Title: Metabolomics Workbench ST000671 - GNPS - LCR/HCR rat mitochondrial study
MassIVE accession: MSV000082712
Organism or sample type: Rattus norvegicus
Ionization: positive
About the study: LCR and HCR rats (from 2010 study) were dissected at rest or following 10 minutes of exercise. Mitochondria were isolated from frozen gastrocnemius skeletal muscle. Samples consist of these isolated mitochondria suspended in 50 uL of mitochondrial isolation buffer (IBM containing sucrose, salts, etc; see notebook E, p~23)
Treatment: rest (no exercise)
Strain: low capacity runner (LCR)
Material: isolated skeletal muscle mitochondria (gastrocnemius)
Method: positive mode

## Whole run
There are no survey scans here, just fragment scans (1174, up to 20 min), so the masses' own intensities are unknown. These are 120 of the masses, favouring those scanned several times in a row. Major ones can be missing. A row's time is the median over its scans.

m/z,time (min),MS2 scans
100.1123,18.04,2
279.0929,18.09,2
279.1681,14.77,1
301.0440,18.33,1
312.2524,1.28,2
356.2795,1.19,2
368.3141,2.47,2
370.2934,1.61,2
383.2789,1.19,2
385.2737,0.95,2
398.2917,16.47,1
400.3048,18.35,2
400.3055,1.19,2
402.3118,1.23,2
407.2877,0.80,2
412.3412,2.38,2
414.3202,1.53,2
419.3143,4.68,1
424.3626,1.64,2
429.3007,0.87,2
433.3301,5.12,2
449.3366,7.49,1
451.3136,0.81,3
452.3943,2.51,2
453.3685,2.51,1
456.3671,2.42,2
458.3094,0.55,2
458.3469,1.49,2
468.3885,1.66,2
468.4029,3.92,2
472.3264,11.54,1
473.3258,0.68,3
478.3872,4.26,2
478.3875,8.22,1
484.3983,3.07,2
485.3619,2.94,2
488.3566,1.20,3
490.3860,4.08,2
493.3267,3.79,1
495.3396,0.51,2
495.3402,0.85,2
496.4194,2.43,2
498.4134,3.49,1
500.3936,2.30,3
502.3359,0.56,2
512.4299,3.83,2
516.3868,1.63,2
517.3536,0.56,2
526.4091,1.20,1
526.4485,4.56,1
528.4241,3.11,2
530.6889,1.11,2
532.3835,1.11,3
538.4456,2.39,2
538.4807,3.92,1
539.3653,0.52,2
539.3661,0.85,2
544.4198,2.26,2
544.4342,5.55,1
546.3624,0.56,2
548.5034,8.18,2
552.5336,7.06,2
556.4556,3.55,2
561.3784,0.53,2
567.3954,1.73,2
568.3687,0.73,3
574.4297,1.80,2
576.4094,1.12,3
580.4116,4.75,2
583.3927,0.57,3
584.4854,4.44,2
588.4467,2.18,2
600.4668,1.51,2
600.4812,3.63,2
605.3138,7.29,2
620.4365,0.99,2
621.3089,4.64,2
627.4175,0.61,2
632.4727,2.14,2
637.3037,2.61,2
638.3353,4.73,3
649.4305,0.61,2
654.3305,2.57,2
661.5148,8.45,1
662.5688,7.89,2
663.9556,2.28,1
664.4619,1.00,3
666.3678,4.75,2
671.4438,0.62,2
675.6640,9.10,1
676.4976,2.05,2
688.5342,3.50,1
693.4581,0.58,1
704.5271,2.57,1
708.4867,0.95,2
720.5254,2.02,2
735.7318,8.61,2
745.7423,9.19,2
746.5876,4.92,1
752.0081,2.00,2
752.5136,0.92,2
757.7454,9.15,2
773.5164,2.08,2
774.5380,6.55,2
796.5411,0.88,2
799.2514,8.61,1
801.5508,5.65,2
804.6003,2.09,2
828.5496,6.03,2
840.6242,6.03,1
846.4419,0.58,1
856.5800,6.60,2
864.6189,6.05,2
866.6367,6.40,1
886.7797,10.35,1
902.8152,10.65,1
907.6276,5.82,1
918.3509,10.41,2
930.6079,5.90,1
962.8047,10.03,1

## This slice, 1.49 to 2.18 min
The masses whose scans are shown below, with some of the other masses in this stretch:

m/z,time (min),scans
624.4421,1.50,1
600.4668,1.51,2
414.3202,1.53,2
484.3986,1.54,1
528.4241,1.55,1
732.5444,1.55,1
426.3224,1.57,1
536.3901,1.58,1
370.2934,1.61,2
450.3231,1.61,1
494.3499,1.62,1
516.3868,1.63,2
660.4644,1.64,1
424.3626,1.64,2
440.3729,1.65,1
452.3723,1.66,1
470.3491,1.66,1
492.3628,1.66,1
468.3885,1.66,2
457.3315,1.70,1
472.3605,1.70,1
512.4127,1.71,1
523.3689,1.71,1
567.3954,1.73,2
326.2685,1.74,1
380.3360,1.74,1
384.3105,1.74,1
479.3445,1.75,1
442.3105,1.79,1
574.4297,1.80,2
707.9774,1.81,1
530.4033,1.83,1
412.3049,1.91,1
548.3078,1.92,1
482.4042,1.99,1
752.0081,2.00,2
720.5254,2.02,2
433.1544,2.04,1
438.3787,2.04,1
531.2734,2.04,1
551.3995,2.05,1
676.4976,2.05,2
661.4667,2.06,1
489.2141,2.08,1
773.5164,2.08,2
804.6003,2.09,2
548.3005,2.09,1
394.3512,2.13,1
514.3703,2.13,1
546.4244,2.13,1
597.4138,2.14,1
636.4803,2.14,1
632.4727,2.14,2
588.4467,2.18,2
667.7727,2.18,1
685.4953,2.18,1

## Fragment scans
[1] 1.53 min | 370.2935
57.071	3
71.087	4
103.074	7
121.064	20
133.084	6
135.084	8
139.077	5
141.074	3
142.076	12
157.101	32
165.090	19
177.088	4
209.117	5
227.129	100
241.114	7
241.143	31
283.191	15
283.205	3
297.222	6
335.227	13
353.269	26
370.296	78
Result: Likely formula C21H36O4 ([M+NH4]+, ion C21H40NO4+). This scan alone may not settle the call.
Ranked candidates for C21H36O4 [M+NH4]+:
  0.34 CCCCCCC(C)(C)c1ccc(OCCOCCOCCO)cc1
  0.66 none of these
Assigned peaks:
  370.296 C21H40NO4+ (precursor)
  353.269 C21H37O4+ (NH3 lost)
  283.191 C16H27O4+ (C5H13N lost)
  241.143 C13H21O4+ (C8H19N lost)
  227.129 C12H19O4+ (C9H21N lost)
  157.101 C12H13+
  121.064 C8H9O+

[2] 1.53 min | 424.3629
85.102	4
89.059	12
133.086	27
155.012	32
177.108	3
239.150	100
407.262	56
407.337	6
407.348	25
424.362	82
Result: Likely Laureth-5, CCCCCCCCCCCCOCCOCCOCCOCCOCCO or a close isomer (C22H46O6, [M+NH4]+). Likely class: Organooxygen compounds.
Assigned peaks:
  424.362 C22H50NO6+ (precursor)
  407.337 C22H47O6+ (NH3 lost)
  239.150 C10H23O6+ (C12H27N lost)

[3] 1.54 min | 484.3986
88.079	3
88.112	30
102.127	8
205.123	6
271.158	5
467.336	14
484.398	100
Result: Small ions: 102.127 C6H16N+, 88.112 C5H14N+. Formula: undetermined. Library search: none.

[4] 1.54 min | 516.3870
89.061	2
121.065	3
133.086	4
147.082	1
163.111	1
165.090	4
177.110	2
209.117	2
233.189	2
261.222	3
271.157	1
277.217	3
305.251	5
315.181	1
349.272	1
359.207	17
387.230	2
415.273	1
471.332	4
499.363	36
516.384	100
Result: Neutral losses: NH3 to 499.363, C2H7N to 471.332. Small ions: 133.086 C6H13O3+, 89.061 C4H9O2+. Formula: undetermined. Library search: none.

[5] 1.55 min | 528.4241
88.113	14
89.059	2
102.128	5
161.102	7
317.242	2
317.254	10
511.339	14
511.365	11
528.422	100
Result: Small ions: 102.128 C6H16N+, 89.059 C4H9O2+. Formula: undetermined. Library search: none.

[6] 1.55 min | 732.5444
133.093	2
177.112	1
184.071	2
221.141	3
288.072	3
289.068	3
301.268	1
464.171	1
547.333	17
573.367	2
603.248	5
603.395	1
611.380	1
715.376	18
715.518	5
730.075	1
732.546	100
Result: Ion formula C36H78NO13+; adduct and structure open. This scan alone may not settle the call.

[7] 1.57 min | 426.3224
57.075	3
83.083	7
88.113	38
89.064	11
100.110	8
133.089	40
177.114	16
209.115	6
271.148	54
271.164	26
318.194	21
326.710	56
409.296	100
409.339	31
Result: Neutral losses: NH3 to 409.296. Small ions: 88.113 C5H14N+. Formula: undetermined. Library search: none.

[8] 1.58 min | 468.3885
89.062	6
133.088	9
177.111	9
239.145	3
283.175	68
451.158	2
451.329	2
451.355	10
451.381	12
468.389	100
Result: Likely formula C24H50O7 ([M+NH4]+, ion C24H54NO7+). Likely class: Organooxygen compounds. This scan alone may not settle the call.
Ranked candidates for C24H50O7 [M+NH4]+:
  0.28 Hexaethylene glycol monododecyl ether, CCCCCCCCCCCCOCCOCCOCCOCCOCCOCCO
  0.06 CCCCCCCCCCC(C)OCCOCCOCCOCCOCCOCCO (in silico)
  0.66 none of these
Assigned peaks:
  468.389 C24H54NO7+ (precursor)
  283.175 C12H27O7+ (C12H27N lost)

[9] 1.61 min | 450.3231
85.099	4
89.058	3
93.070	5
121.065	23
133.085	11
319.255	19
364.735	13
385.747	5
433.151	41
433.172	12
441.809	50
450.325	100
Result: Small ions: 121.065 C8H9O+, 93.070 C7H9+. Formula: undetermined. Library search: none.

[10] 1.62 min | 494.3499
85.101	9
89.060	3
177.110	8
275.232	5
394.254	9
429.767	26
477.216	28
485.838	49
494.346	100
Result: Small ions: 89.060 C4H9O2+, 85.101 C6H13+. Formula: undetermined. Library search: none.

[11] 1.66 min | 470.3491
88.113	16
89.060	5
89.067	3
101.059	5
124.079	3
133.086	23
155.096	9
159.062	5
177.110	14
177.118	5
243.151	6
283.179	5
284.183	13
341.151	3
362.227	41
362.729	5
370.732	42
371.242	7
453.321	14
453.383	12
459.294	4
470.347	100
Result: Small ions: 133.086 C6H13O3+, 89.060 C4H9O2+, 88.113 C5H14N+. Often a marker: 133.086 (polyethylene glycol unit); isomers are possible. Formula: undetermined. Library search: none.

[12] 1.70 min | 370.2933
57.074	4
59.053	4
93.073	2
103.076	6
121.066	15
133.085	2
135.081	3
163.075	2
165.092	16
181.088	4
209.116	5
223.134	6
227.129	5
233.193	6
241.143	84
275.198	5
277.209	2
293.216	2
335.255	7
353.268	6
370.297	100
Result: [M+NH4]+ of C21H36O4, probably COCCOCCOCCOc1ccc(C(C)(C)CC(C)(C)C)cc1.
Ranked candidates for C21H36O4 [M+NH4]+:
  0.73 COCCOCCOCCOc1ccc(C(C)(C)CC(C)(C)C)cc1
  0.27 none of these
Assigned peaks:
  370.297 C21H40NO4+ (precursor)
  353.268 C21H37O4+ (NH3 lost)
  241.143 C13H21O4+ (piece *c1ccc(OCCOCCOCCOC)cc1)
  227.129 C12H19O4+ (C9H21N lost)
  121.066 C8H9O+
  103.076 C5H11O2+ (piece *CCOCCOC)

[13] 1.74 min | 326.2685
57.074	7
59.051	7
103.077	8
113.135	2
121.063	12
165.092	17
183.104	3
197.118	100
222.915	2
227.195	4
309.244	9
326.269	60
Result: Likely formula C19H32O3 ([M+NH4]+, ion C19H36NO3+). This scan alone may not settle the call.
Ranked candidates for C19H32O3 [M+NH4]+:
  0.11 2-[2-[4-(2-methyloctan-2-yl)phenoxy]ethoxy]ethanol, CCCCCCC(C)(C)c1ccc(OCCOCCO)cc1
  0.04 2-[2-[4-(3,6-dimethylheptan-3-yl)phenoxy]ethoxy]ethanol, CCC(C)(CCC(C)C)c1ccc(OCCOCCO)cc1
  0.03 2-[2-(4-nonan-2-ylphenoxy)ethoxy]ethanol, CCCCCCCC(C)c1ccc(OCCOCCO)cc1
  0.82 none of these
Assigned peaks:
  326.269 C19H36NO3+ (precursor)
  309.244 C19H33O3+ (NH3 lost)
  197.118 C11H17O3+ (C8H19N lost)

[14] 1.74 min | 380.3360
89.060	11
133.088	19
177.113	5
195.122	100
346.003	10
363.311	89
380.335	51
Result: Neutral losses: NH3 to 363.311. Small ions: 89.060 C4H9O2+. Formula: undetermined. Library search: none.

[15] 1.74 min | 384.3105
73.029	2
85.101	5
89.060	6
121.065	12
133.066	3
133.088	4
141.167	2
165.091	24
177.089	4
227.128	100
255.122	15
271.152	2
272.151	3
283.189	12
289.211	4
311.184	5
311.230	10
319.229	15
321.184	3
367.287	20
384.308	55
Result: Candidate ion formulas, none certain: C22H42NO4+, score 0.77. If C22H42NO4+: fragment formulas: 227.128 C12H19O4+, 165.091 C10H13O2+, 121.065 C8H9O+, 85.101 C6H13+. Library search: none.

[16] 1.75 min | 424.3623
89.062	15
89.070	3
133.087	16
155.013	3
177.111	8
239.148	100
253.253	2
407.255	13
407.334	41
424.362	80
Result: Likely Laureth-5, CCCCCCCCCCCCOCCOCCOCCOCCOCCO or a close isomer (C22H46O6, [M+NH4]+). Likely class: Organooxygen compounds. This scan alone may not settle the call.
Assigned peaks:
  424.362 C22H50NO6+ (precursor)
  239.148 C10H23O6+ (C12H27N lost)

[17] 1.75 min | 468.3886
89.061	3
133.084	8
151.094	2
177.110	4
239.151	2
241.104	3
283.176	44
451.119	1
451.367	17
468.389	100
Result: Likely formula C24H50O7 ([M+NH4]+, ion C24H54NO7+). Likely class: Organooxygen compounds. This scan alone may not settle the call.
Ranked candidates for C24H50O7 [M+NH4]+:
  0.28 Hexaethylene glycol monododecyl ether, CCCCCCCCCCCCOCCOCCOCCOCCOCCOCCO
  0.06 CCCCCCCCCCC(C)OCCOCCOCCOCCOCCOCCO (in silico)
  0.66 none of these
Assigned peaks:
  468.389 C24H54NO7+ (precursor)
  283.176 C12H27O7+ (C12H27N lost)

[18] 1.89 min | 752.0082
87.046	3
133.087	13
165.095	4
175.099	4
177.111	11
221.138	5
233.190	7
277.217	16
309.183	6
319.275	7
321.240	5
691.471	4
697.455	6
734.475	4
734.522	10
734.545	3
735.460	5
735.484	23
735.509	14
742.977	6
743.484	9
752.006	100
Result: Small ions: 133.087 C6H13O3+. Often a marker: 133.087 (polyethylene glycol unit); isomers are possible. Formula: undetermined. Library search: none.

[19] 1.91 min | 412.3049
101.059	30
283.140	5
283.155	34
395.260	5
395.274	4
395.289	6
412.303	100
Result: Candidate ion formulas, none certain: C23H42NO5+, score 0.49. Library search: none.

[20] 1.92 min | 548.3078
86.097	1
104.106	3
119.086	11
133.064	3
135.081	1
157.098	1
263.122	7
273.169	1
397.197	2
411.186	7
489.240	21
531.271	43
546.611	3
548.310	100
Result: Small ions: 119.086 C9H11+, 104.106 C5H14NO+. Formula: undetermined. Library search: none.

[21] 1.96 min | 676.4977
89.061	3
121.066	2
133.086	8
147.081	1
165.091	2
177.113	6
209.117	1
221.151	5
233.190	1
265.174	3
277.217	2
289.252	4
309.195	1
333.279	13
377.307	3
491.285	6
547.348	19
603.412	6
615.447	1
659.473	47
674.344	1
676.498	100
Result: Likely formula C36H66O10 ([M+NH4]+, ion C36H70NO10+). Likely class: Benzene and substituted derivatives.
Assigned peaks:
  676.498 C36H70NO10+ (precursor)
  659.473 C36H67O10+ (NH3 lost)
  603.412 C32H59O10+ (C4H11N lost)
  547.348 C28H51O10+ (C8H19N lost)
  491.285 C24H43O10+ (C12H27N lost)
  333.279 C22H37O2+
  289.252 C20H33O+
  165.091 C10H13O2+

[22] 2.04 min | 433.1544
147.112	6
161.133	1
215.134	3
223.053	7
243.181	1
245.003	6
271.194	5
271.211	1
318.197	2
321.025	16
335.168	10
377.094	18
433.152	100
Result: Neutral losses: C4H8 to 377.094. Small ions: 147.112 C6H15N2O2+. Formula: undetermined. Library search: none.

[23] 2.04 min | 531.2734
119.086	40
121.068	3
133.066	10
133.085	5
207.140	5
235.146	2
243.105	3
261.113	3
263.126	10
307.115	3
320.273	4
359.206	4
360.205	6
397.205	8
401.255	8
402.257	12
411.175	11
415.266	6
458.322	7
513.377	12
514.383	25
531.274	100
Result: Tentative composition C33H39O6+. Another ion of the same compound would help confirm this.

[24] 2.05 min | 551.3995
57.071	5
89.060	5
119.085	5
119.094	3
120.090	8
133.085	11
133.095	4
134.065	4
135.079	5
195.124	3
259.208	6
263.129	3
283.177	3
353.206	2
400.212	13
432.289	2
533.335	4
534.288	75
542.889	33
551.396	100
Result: Small ions: 89.060 C4H9O2+, 57.071 C4H9+. Formula: undetermined. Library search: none.

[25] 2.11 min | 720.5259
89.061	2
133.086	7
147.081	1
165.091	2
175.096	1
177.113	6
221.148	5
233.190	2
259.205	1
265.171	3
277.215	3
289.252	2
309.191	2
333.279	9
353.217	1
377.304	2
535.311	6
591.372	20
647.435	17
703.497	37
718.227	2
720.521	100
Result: Candidate ion formulas, none certain: C38H74NO11+, score 0.38. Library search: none.

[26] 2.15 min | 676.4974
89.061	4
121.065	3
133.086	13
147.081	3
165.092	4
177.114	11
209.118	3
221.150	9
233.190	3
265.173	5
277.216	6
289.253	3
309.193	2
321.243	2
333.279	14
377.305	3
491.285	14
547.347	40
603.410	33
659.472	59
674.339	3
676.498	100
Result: Likely formula C36H66O10 ([M+NH4]+, ion C36H70NO10+). Likely class: Benzene and substituted derivatives.
Assigned peaks:
  676.498 C36H70NO10+ (precursor)
  659.472 C36H67O10+ (NH3 lost)
  603.410 C32H59O10+ (C4H11N lost)
  547.347 C28H51O10+ (C8H19N lost)
  491.285 C24H43O10+ (C12H27N lost)
  333.279 C22H37O2+
  321.243 C20H33O3+
  289.253 C20H33O+
  277.216 C18H29O2+
  233.190 C16H25O+
  209.118 C12H17O3+
  165.092 C10H13O2+
  147.081 C10H11O+
  121.065 C8H9O+

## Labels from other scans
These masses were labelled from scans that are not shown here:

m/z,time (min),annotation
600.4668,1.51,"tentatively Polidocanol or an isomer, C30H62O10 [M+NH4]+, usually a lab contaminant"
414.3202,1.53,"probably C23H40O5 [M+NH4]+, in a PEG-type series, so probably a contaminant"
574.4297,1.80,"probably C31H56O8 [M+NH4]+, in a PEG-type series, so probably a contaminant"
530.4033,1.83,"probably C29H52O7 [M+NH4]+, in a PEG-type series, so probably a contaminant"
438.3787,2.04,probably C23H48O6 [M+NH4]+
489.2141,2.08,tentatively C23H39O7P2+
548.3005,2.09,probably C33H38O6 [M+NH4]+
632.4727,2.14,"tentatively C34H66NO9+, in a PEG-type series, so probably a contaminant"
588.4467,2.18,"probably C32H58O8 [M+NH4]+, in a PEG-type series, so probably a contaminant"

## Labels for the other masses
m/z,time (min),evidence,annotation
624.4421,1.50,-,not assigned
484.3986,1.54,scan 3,not assigned
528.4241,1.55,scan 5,not assigned
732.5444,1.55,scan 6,probably C36H78NO13+
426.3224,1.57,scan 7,not assigned
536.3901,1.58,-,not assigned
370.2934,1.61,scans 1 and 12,"likely COCCOCCOCCOc1ccc(C(C)(C)CC(C)(C)C)cc1, C21H36O4 [M+NH4]+, usually a lab contaminant"
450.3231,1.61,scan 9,not assigned
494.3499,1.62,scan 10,not assigned
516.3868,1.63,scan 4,not assigned
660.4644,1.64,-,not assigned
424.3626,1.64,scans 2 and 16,"likely Laureth-5 or an isomer, C22H46O6 [M+NH4]+, usually a lab contaminant"
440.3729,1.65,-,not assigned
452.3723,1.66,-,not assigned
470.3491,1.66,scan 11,not assigned
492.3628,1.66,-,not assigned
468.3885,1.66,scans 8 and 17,probably C24H50O7 [M+NH4]+
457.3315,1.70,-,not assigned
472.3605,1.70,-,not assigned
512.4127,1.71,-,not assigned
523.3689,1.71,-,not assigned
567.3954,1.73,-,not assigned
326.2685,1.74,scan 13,"probably C19H32O3 [M+NH4]+, in a PEG-type series, so probably a contaminant"
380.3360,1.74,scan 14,not assigned
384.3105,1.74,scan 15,not assigned
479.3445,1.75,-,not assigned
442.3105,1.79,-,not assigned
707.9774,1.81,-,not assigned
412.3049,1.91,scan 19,not assigned
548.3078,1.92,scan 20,not assigned
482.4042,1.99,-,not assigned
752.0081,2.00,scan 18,not assigned
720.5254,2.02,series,"probably an ethoxylated polymer, in a series with steps of C2H4O"
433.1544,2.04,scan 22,not assigned
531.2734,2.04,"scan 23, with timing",probably [M+H]+ of the molecule that gives 548.3005 (C33H38O6)
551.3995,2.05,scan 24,not assigned
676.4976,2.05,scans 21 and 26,"probably C36H66O10 [M+NH4]+, in a PEG-type series, so probably a contaminant"
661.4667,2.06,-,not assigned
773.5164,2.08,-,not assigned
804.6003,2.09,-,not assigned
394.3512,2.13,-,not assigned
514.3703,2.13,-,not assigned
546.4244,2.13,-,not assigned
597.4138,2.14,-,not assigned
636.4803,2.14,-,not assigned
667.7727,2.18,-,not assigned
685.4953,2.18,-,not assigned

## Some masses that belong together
- At 2.09 min, 2 masses probably come from one molecule, C33H38O6: 548.3005 [M+NH4]+ and 531.2734 [M+H]+.